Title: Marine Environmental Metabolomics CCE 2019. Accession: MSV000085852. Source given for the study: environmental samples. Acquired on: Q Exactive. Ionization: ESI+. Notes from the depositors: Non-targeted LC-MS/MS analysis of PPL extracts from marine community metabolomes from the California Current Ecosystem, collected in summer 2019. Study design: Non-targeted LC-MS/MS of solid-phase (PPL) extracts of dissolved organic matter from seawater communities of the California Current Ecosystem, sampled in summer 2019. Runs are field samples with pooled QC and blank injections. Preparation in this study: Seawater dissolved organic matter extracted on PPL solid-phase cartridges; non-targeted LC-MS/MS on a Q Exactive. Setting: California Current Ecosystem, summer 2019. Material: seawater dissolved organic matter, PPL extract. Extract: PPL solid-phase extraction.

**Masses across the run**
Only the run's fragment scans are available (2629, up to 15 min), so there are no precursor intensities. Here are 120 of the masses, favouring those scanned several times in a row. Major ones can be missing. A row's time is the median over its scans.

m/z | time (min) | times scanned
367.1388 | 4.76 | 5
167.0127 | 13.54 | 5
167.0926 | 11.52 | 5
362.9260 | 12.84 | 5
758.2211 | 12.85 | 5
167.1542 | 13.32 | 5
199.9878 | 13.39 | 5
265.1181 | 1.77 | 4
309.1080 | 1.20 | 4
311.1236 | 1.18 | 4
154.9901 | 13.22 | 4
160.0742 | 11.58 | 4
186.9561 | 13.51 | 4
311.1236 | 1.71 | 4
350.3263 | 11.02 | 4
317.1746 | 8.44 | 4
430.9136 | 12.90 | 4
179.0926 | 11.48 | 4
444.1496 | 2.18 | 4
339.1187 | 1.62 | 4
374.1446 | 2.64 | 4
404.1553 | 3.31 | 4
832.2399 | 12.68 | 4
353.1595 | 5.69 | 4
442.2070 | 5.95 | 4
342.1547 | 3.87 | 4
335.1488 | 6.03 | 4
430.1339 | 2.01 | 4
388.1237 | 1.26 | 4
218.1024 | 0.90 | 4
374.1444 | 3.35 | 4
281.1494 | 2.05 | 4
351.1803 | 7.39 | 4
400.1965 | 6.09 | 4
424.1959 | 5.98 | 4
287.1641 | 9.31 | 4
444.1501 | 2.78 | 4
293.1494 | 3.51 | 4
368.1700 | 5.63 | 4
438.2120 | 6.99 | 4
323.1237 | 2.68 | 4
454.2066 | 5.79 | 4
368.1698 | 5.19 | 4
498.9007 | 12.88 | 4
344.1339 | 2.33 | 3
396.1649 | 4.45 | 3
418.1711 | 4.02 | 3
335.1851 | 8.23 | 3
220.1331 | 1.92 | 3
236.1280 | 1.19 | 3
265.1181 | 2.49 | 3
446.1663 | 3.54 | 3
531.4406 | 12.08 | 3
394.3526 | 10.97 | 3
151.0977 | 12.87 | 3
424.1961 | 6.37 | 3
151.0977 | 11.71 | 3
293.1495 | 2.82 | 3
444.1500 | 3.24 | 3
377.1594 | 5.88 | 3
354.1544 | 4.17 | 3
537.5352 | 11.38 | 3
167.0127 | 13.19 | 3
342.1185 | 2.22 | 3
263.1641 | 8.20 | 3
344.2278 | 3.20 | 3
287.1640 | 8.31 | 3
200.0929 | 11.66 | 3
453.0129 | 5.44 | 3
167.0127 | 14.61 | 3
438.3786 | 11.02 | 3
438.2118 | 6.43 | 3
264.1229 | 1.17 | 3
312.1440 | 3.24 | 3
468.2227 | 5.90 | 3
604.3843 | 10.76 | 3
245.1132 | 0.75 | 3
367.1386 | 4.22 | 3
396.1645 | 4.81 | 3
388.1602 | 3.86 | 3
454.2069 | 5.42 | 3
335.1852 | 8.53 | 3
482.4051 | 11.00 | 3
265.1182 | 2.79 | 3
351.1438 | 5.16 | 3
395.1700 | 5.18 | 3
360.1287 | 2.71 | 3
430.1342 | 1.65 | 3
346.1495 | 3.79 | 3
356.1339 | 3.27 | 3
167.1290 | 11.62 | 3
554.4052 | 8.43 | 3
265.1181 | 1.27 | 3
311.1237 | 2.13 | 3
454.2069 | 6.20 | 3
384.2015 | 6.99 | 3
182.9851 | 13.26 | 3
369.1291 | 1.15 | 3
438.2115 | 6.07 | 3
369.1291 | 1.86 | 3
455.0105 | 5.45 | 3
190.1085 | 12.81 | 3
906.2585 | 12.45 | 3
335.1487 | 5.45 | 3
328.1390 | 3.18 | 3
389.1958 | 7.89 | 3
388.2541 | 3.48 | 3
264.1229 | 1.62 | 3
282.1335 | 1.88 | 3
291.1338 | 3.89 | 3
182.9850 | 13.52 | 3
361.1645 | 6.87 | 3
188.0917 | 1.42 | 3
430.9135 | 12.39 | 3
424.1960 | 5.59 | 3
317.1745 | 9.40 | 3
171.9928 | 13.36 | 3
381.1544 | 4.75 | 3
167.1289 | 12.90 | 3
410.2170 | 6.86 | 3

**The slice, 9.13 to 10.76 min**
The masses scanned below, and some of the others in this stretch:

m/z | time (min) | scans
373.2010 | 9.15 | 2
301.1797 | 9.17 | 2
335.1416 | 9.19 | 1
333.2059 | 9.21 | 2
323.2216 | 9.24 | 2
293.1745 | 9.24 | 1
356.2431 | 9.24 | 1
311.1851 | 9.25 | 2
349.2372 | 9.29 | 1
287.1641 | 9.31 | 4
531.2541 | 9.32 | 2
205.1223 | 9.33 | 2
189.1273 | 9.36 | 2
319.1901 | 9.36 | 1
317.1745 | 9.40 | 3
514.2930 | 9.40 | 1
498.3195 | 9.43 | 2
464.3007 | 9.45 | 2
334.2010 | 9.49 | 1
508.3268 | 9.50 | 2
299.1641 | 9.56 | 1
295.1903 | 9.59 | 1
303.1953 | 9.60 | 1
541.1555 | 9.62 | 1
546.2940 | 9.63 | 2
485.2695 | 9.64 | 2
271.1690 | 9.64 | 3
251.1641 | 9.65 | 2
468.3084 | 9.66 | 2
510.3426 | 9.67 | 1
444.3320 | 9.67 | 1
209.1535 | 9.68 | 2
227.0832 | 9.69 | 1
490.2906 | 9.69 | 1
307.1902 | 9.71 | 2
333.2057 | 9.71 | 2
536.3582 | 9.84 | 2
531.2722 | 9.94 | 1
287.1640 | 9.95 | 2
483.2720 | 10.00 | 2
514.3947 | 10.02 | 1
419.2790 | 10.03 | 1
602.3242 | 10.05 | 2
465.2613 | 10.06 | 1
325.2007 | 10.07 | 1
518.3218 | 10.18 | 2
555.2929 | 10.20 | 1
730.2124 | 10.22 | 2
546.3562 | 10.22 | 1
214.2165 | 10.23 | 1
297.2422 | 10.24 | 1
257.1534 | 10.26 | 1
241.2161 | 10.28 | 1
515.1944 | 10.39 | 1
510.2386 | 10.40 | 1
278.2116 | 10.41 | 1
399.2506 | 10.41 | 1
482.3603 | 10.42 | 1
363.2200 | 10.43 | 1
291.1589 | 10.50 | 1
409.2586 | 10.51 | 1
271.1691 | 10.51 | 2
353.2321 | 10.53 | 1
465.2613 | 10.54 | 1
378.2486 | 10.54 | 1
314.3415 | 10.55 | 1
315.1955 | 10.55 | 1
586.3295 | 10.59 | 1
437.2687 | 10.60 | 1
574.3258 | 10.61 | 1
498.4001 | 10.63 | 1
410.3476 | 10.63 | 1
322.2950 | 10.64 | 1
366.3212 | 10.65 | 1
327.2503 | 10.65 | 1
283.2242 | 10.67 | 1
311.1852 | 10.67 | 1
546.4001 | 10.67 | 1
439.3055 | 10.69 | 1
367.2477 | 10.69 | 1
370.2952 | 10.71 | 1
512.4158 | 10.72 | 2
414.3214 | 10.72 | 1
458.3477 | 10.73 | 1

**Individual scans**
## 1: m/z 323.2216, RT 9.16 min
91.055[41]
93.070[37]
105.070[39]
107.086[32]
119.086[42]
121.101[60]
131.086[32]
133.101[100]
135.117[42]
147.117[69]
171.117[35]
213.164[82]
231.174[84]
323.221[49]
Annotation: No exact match. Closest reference: Dihydrotestosterone, CC12CCC3C(CCC4CC(=O)CCC43C)C1CCC2O ([M+H]+ 291.2319), shifted by +31.9898 (+O2). That gives C19H30O4 ([M+H]+). The scaffold is a hypothesis.
Fragment ions:
91.055: C7H7+
93.070: C7H9+
105.070: C8H9+
107.086: C8H11+
119.086: C9H11+
121.101: C9H13+
131.086: C10H11+
135.117: C10H15+
147.117: C11H15+
171.117: C13H15+
213.164: C16H21+
323.221: precursor

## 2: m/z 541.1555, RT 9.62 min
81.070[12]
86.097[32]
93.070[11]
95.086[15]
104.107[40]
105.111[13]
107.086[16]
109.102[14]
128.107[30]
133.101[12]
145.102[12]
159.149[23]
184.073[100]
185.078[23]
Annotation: Low-mass fragments fit 159.149 C8H19N2O+, 128.107 C7H14NO+, 109.102 C8H13+, 107.086 C8H11+, 104.107 C5H14NO+, 95.086 C7H11+, 93.070 C7H9+, 86.097 C5H12N+, 81.070 C6H9+.

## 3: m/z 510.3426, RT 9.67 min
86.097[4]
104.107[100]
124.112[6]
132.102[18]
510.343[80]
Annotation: The ion is C28H48NO7+. (p = 0.91).
Fragment ions:
104.107: C5H14NO+
124.112: C8H14N+
132.102: C6H14NO2+
510.343: precursor

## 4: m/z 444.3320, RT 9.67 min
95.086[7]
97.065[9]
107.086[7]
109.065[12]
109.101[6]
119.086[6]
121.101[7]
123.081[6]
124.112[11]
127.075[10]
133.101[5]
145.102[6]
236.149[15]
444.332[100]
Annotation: lyso-DGTS or lyso-DGTA betaine lipid; LDGTS 14:1; C24H45NO6; [M+H]+. Double-bond position and branching are not determined.
Fragment ions:
95.086: C7H11+
97.065: C6H9O+
107.086: C8H11+
109.065: C7H9O+
109.101: C8H13+
119.086: C9H11+
121.101: C9H13+
123.081: C8H11O+
124.112: C8H14N+
127.075: C7H11O2+
236.149: C10H22NO5+
444.332: precursor

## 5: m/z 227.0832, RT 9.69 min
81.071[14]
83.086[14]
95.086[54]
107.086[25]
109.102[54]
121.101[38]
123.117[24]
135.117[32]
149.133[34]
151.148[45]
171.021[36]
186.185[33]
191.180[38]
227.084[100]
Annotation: Ion formula probably C13H16KO+. Another ion of the same compound would help confirm this. (p = 0.71).
Fragment ions:
81.071: C6H9+
83.086: C6H11+
95.086: C7H11+
107.086: C8H11+
109.102: C8H13+
121.101: C9H13+
123.117: C9H15+
135.117: C10H15+ (C3HKO lost)
171.021: C9H8KO+ (C4H8 lost)
227.084: precursor

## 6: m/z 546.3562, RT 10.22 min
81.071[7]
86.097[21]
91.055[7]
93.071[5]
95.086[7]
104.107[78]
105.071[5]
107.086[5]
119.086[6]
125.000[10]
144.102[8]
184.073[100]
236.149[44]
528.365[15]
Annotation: Level 3: LPC 20:3 | C28H52NO7P | [M+H]+. The chain is known only by its carbons and double bonds.
Fragment ions:
81.071: C6H9+
86.097: C5H12N+
91.055: C7H7+
93.071: C7H9+
95.086: C7H11+
104.107: C5H14NO+
105.071: C8H9+
107.086: C8H11+
119.086: C9H11+
125.000: C2H6O4P+
144.102: C7H14NO2+
184.073: C5H15NO4P+

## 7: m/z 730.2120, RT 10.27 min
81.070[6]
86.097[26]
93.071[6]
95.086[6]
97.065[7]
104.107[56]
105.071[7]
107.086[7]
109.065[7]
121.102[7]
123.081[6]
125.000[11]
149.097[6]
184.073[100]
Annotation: Low-mass fragments fit 149.097 C10H13O+, 123.081 C8H11O+, 121.102 C9H13+, 109.065 C7H9O+, 107.086 C8H11+, 105.071 C8H9+, 104.107 C5H14NO+, 97.065 C6H9O+, 86.097 C5H12N+, 81.070 C6H9+.

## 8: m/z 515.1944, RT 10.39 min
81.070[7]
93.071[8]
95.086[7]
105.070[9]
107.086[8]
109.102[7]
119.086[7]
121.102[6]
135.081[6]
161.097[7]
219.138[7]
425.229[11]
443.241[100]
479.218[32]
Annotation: Low-mass fragments fit 135.081 C9H11O+, 121.102 C9H13+, 119.086 C9H11+, 109.102 C8H13+, 107.086 C8H11+, 105.070 C8H9+, 95.086 C7H11+, 93.071 C7H9+, 81.070 C6H9+.

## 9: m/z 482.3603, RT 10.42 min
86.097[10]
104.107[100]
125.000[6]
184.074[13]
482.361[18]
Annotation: Likely the lipid LPC O-16:0 (C24H52NO6P, [M+H]+). (p = 0.84).
Fragment ions:
86.097: C5H12N+
104.107: C5H14NO+
125.000: C2H6O4P+
184.074: C5H15NO4P+
482.361: precursor

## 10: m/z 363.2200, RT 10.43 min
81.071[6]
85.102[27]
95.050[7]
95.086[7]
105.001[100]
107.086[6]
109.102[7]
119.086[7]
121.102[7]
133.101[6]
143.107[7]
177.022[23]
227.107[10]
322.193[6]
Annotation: Ion C18H35O5S+, likely [M+H]+ of C18H34O5S; structure open. (p = 0.91). Likely class: Carboxylic acids and derivatives. This scan alone may not settle the call.
Fragment ions:
81.071: C6H9+
85.102: C6H13+
95.050: C6H7O+
95.086: C7H11+
105.001: C3H5O2S+
107.086: C8H11+
109.102: C8H13+
119.086: C9H11+
121.102: C9H13+
143.107: C8H15O2+
177.022: C6H9O4S+
Structure candidates for C18H34O5S [M+H]+, most likely first:
0.11 CCCCCCCCCCCCOC(=O)CCS(=O)CCC(=O)O (in silico)
0.89 other

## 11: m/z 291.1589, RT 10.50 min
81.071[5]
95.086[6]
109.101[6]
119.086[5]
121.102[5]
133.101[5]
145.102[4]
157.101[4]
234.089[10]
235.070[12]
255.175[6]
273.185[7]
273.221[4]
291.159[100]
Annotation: Ion C17H23O4+, likely [M+H]+ of C17H22O4; structure open. (p = 0.95).
Fragment ions:
81.071: C6H9+
95.086: C7H11+
109.101: C8H13+
119.086: C9H11+
121.102: C9H13+
234.089: C13H14O4+•
291.159: precursor

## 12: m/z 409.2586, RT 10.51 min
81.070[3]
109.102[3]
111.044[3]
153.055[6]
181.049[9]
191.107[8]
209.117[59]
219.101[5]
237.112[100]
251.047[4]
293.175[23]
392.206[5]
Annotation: Ion C23H37O6+, likely [M+H]+ of C23H36O6; structure open. (p = 0.84).
Fragment ions:
153.055: C8H9O3+
181.049: C9H9O4+
191.107: C12H15O2+
209.117: C12H17O3+
219.101: C13H15O3+
237.112: C13H17O4+
293.175: C17H25O4+

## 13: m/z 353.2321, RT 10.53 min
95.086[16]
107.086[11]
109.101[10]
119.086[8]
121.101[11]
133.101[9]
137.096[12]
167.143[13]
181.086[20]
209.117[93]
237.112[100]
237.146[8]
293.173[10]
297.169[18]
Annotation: Ion C20H33O5+, likely [M+H]+ of C20H32O5; structure open. (p = 0.84).
Fragment ions:
95.086: C7H11+
107.086: C8H11+
109.101: C8H13+
119.086: C9H11+
121.101: C9H13+
137.096: C9H13O+
167.143: C11H19O+
181.086: C10H13O3+
209.117: C12H17O3+
237.112: C13H17O4+

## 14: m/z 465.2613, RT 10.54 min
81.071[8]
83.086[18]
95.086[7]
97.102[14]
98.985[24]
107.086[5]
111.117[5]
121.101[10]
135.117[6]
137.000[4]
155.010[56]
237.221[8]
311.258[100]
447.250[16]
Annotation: Ion formula probably C22H42O8P+. (p = 0.81).
Fragment ions:
81.071: C6H9+
83.086: C6H11+
95.086: C7H11+
97.102: C7H13+
98.985: H4O4P+
107.086: C8H11+
111.117: C8H15+
121.101: C9H13+
135.117: C10H15+
137.000: C3H6O4P+
155.010: C3H8O5P+
237.221: C16H29O+
311.258: C19H35O3+

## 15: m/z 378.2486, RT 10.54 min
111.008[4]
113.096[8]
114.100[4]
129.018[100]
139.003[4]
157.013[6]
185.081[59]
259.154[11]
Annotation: Likely Tributyl citrate, CCCCOC(=O)CC(O)(CC(=O)OCCCC)C(=O)OCCCC (C18H32O7, [M+NH4]+). (p = 0.75).
Fragment ions:
111.008: C5H3O3+
113.096: C7H13O+
129.018: C5H5O4+
157.013: C6H5O5+
185.081: C9H13O4+
259.154: C13H23O5+
Structure candidates for C18H32O7 [M+NH4]+, most likely first:
0.75 Tributyl citrate, CCCCOC(=O)CC(O)(CC(=O)OCCCC)C(=O)OCCCC
0.04 tris(2-methylpropyl) 2-hydroxypropane-1,2,3-tricarboxylate, CC(C)COC(=O)CC(O)(CC(=O)OCC(C)C)C(=O)OCC(C)C
0.21 other

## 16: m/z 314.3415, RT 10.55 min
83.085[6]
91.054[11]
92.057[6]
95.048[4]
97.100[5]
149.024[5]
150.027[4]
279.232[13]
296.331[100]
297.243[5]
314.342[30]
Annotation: Tentatively the lipid SPB 20:0;O (C20H43NO, [M+H]+). This scan alone may not settle the call. (p = 0.67).
Fragment ions:
83.085: C6H11+
97.100: C7H13+
296.331: C20H42N+ (H2O lost)
314.342: precursor

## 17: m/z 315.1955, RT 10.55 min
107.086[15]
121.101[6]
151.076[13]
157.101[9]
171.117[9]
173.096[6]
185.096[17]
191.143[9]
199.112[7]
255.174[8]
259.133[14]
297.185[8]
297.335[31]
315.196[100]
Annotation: The ion is C20H27O3+. (p = 1.00).
Fragment ions:
107.086: C8H11+
121.101: C9H13+
151.076: C9H11O2+
171.117: C13H15+
173.096: C12H13O+
185.096: C13H13O+
191.143: C13H19O+
199.112: C14H15O+
255.174: C18H23O+ (C2H4O2 lost)
259.133: C16H19O3+ (C4H8 lost)
297.185: C20H25O2+ (H2O lost)
315.196: precursor

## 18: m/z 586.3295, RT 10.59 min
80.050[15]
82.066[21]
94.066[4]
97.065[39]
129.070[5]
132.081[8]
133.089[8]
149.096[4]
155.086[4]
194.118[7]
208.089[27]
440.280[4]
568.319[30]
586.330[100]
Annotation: Low-mass fragments fit 155.086 C12H11+, 149.096 C10H13O+, 132.081 C9H10N+, 129.070 C10H9+, 97.065 C6H9O+, 94.066 C6H8N+, 82.066 C5H8N+, 80.050 C5H6N+. Formula candidates: C34H49ClNO5+ 0.22.

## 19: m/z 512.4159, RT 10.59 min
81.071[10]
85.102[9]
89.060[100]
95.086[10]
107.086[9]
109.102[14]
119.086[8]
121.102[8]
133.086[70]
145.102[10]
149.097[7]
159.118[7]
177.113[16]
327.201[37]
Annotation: Ion formula probably C26H58NO8+. (p = 0.68).
Fragment ions:
81.071: C6H9+
85.102: C6H13+
89.060: C4H9O2+
95.086: C7H11+
107.086: C8H11+
109.102: C8H13+
119.086: C9H11+
121.102: C9H13+
149.097: C10H13O+
159.118: C12H15+
177.113: C8H17O4+
Structure candidates for C26H54O8 [M+NH4]+, most likely first:
0.20 Dodecylheptaglycol, CCCCCCCCCCCCOCCOCCOCCOCCOCCOCCOCCO
0.80 other

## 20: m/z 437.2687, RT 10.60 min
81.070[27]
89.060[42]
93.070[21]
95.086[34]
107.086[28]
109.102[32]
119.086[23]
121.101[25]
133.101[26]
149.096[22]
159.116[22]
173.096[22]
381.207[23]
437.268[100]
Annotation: Ion formula probably C28H37O4+. This scan alone may not settle the call. (p = 0.69).
Fragment ions:
81.070: C6H9+
93.070: C7H9+
95.086: C7H11+
107.086: C8H11+
109.102: C8H13+
119.086: C9H11+
121.101: C9H13+
149.096: C10H13O+
159.116: C12H15+
173.096: C12H13O+
381.207: C24H29O4+ (C4H8 lost)
437.268: precursor

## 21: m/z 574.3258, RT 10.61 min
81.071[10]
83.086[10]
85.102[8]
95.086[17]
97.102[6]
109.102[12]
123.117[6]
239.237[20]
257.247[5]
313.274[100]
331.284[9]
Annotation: Tentatively the lipid SQMG 16:0 (C25H48O11S, [M+NH4]+). (p = 0.59).
Fragment ions:
81.071: C6H9+
83.086: C6H11+
85.102: C6H13+
95.086: C7H11+
97.102: C7H13+
109.102: C8H13+
123.117: C9H15+
239.237: C16H31O+
257.247: C16H33O2+
313.274: C19H37O3+
331.284: C19H39O4+

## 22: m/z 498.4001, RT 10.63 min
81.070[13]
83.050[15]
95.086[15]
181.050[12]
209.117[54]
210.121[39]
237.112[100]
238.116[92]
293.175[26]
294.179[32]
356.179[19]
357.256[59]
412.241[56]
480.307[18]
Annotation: The ion is C25H56NO8+. This scan alone may not settle the call. Much of the strong signal is not assigned to this ion.

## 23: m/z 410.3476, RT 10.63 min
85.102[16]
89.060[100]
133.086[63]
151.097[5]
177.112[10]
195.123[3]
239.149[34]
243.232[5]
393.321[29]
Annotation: [M+NH4]+ of C21H44O6; a weak lead is 2-[2-[2-[2-(2-undecoxyethoxy)ethoxy]ethoxy]ethoxy]ethanol, CCCCCCCCCCCOCCOCCOCCOCCOCCO or something close to it. (p = 0.66). Likely class: Organooxygen compounds.
Fragment ions:
85.102: C6H13+
151.097: C6H15O4+
239.149: C10H23O6+
393.321: C21H45O6+ (NH3 lost)

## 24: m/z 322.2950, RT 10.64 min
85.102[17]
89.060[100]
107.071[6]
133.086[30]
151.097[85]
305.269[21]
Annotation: [M+NH4]+ of C17H36O4; a weak lead is 2-[2-(2-undecoxyethoxy)ethoxy]ethanol, CCCCCCCCCCCOCCOCCOCCO or something close to it. (p = 0.69).
Fragment ions:
85.102: C6H13+
107.071: C4H11O3+
151.097: C6H15O4+
305.269: C17H37O4+ (NH3 lost)

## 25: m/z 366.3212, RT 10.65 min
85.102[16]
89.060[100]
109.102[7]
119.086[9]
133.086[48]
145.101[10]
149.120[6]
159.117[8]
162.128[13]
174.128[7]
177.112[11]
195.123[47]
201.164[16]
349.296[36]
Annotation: [M+NH4]+ of C19H40O5; a weak lead is 2-[2-[2-(2-undecoxyethoxy)ethoxy]ethoxy]ethanol, CCCCCCCCCCCOCCOCCOCCOCCO or something close to it. (p = 0.51). Likely class: Organooxygen compounds.
Fragment ions:
85.102: C6H13+
109.102: C8H13+
119.086: C9H11+
159.117: C12H15+
162.128: C11H16N+
195.123: C8H19O5+
201.164: C15H21+
349.296: C19H41O5+ (NH3 lost)
Structure candidates for C19H40O5 [M+NH4]+, most likely first:
0.27 2-[2-[2-(2-undecoxyethoxy)ethoxy]ethoxy]ethanol, CCCCCCCCCCCOCCOCCOCCOCCO
0.73 other

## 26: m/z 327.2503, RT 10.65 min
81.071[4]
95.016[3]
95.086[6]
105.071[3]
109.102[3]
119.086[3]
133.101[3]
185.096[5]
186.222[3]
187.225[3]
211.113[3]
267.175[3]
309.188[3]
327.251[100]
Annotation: Comes out with scan 24, and together they fit one molecule, C17H36O4, as [M+NH4]+ there and [M+Na]+ here. So this ion is probably C17H36NaO4+.

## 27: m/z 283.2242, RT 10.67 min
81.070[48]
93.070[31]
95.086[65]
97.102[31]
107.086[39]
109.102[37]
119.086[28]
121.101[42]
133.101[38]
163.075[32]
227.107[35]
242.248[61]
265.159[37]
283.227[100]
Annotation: Ion formula probably C17H31O3+. (p = 0.64).
Fragment ions:
81.070: C6H9+
93.070: C7H9+
95.086: C7H11+
97.102: C7H13+
107.086: C8H11+
109.102: C8H13+
119.086: C9H11+
121.101: C9H13+
283.227: precursor

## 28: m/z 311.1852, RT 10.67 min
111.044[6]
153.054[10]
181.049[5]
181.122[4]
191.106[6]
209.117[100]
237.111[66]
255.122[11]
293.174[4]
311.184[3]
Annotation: The ion is C17H27O5+. This scan alone may not settle the call.

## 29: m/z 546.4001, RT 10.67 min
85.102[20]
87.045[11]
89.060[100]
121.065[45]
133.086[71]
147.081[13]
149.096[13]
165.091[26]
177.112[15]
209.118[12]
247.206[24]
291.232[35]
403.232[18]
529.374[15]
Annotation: [M+NH4]+ of C29H52O8; a weak lead is CCCCCCCCCc1ccc(OCCOCCOCCOCCOCCOCCOCCO)cc1 or something close to it. (p = 0.52).
Fragment ions:
85.102: C6H13+
87.045: C4H7O2+
121.065: C8H9O+
147.081: C10H11O+
149.096: C10H13O+
165.091: C10H13O2+
209.118: C12H17O3+
247.206: C17H27O+
291.232: C19H31O2+
529.374: C29H53O8+ (NH3 lost)
Structure candidates for C29H52O8 [M+NH4]+, most likely first:
0.22 CCCCCCCCCc1ccc(OCCOCCOCCOCCOCCOCCOCCO)cc1
0.18 CCCCCCC(C)(C)c1ccc(OCCOCCOCCOCCOCCOCCOCCO)cc1
0.60 other

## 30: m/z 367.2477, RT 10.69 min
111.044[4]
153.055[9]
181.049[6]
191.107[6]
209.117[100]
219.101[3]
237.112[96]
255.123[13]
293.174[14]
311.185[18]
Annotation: Ion C21H35O5+, likely [M+H]+ of C21H34O5; structure open. (p = 0.87).
Fragment ions:
111.044: C6H7O2+
153.055: C8H9O3+
181.049: C9H9O4+
191.107: C12H15O2+
209.117: C12H17O3+
237.112: C13H17O4+
255.123: C13H19O5+

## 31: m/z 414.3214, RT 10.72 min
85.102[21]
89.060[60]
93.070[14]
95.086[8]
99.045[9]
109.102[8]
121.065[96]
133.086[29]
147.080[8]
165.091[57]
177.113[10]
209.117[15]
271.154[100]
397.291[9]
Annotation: Ion C23H44NO5+, likely [M+NH4]+ of C23H40O5; structure open. (p = 0.97).
Fragment ions:
85.102: C6H13+
93.070: C7H9+
95.086: C7H11+
99.045: C5H7O2+
109.102: C8H13+
121.065: C8H9O+
147.080: C10H11O+
165.091: C10H13O2+
271.154: C14H23O5+

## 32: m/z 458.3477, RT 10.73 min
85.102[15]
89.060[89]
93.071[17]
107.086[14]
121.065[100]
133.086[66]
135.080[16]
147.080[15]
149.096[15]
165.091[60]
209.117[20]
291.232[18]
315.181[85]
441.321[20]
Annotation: Ion C25H48NO6+, likely [M+NH4]+ of C25H44O6; structure open. (p = 0.97).
Fragment ions:
85.102: C6H13+
93.071: C7H9+
107.086: C8H11+
121.065: C8H9O+
135.080: C9H11O+
147.080: C10H11O+
149.096: C10H13O+
165.091: C10H13O2+
209.117: C12H17O3+
315.181: C16H27O6+
441.321: C25H45O6+ (NH3 lost)
Structure candidates for C25H44O6 [M+NH4]+, most likely first:
0.28 CCCCCCC(C)(C)c1ccc(OCCOCCOCCOCCOCCO)cc1
0.14 CCCCCCCCCc1ccc(OCCOCCOCCOCCOCCO)cc1
0.58 other

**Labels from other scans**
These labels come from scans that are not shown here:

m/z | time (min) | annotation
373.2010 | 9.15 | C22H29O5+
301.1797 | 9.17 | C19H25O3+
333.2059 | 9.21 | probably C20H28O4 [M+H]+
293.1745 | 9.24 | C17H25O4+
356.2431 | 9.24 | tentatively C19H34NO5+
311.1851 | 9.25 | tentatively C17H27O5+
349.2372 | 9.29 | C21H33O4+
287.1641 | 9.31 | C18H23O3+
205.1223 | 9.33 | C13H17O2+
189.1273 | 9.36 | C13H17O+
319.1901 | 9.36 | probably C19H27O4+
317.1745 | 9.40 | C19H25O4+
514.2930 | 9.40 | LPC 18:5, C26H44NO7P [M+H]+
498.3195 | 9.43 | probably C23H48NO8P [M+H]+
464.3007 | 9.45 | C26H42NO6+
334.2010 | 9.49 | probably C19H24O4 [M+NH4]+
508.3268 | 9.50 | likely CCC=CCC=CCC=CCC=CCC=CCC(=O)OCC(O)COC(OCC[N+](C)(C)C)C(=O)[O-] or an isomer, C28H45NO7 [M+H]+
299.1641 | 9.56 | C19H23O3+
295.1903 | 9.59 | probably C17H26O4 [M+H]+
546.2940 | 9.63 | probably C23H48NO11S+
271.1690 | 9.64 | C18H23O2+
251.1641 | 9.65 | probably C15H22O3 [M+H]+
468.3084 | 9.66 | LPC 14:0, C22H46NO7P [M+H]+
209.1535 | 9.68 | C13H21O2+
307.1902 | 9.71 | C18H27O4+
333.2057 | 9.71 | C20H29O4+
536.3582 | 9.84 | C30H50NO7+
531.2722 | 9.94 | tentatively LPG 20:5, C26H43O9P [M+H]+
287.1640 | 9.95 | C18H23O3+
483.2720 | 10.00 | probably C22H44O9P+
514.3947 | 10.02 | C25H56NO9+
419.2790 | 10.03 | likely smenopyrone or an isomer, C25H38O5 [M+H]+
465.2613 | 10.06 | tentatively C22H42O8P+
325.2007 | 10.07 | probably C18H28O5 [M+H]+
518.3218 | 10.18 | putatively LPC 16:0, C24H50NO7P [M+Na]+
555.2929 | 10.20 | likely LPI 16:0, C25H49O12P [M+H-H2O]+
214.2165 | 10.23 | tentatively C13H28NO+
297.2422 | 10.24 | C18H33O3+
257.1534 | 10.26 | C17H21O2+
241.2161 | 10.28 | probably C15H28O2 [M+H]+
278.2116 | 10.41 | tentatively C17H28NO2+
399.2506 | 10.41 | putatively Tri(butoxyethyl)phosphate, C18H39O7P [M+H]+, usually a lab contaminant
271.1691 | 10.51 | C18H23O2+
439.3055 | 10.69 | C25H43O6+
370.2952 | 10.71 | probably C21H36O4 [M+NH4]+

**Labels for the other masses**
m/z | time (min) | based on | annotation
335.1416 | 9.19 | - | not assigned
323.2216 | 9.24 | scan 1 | probably C19H30O4 [M+H]+
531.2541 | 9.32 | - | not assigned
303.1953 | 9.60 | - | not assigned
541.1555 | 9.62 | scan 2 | not assigned
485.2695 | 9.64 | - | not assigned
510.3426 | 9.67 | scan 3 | C28H48NO7+
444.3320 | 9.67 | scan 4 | LDGTS 14:1, C24H45NO6 [M+H]+
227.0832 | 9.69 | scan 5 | tentatively C13H16KO+
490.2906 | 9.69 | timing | probably [M+Na]+ of the molecule that gives 468.3084 (LPC 14:0)
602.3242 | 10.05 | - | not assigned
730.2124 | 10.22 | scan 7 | not assigned
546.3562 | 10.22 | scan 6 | LPC 20:3, C28H52NO7P [M+H]+
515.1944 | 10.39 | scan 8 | not assigned
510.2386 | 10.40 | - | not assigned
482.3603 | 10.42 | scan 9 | likely LPC O-16:0, C24H52NO6P [M+H]+
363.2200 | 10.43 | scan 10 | probably C18H34O5S [M+H]+
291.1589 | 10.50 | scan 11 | probably C17H22O4 [M+H]+
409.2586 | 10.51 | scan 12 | probably C23H36O6 [M+H]+
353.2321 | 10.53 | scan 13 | probably C20H32O5 [M+H]+
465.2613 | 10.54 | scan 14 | tentatively C22H42O8P+
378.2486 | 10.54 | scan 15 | likely Tributyl citrate, C18H32O7 [M+NH4]+, usually a lab contaminant
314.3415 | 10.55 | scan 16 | tentatively SPB 20:0;O, C20H43NO [M+H]+
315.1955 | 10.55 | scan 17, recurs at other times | C20H27O3+ (perhaps background, or a peak's tail)
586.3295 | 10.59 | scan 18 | not assigned
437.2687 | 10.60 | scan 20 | tentatively C28H37O4+
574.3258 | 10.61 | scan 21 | tentatively SQMG 16:0, C25H48O11S [M+NH4]+
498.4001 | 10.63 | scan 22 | probably C25H56NO8+ (the spectrum may be mixed)
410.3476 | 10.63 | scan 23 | tentatively 2-[2-[2-[2-(2-undecoxyethoxy)ethoxy]ethoxy]ethoxy]ethanol or an isomer, C21H44O6 [M+NH4]+, usually a lab contaminant
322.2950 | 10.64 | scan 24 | tentatively 2-[2-(2-undecoxyethoxy)ethoxy]ethanol or an isomer, C17H36O4 [M+NH4]+, usually a lab contaminant
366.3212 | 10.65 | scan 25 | tentatively 2-[2-[2-(2-undecoxyethoxy)ethoxy]ethoxy]ethanol or an isomer, C19H40O5 [M+NH4]+, usually a lab contaminant
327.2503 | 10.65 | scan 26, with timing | probably [M+Na]+ of the molecule that gives 322.2950 (tentatively 2-[2-(2-undecoxyethoxy)ethoxy]ethanol or an isomer), usually a lab contaminant
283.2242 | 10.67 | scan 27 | tentatively C17H31O3+
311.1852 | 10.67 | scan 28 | probably C17H27O5+
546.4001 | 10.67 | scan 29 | tentatively CCCCCCCCCc1ccc(OCCOCCOCCOCCOCCOCCOCCO)cc1 or an isomer, C29H52O8 [M+NH4]+, usually a lab contaminant
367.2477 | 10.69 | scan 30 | probably C21H34O5 [M+H]+
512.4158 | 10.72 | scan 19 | tentatively C26H58NO8+, in a PEG-type series, so probably a contaminant
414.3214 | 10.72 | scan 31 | probably C23H40O5 [M+NH4]+
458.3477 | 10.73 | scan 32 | probably C25H44O6 [M+NH4]+

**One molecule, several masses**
- At 9.66 min, 2 masses probably come from one molecule, LPC 14:0 (C22H46NO7P): 468.3084 [M+H]+ and 490.2906 [M+Na]+.
- At 10.64 min, 2 masses probably come from one molecule, tentatively 2-[2-(2-undecoxyethoxy)ethoxy]ethanol or an isomer (C17H36O4), usually a lab contaminant: 322.2950 [M+NH4]+ and 327.2503 [M+Na]+.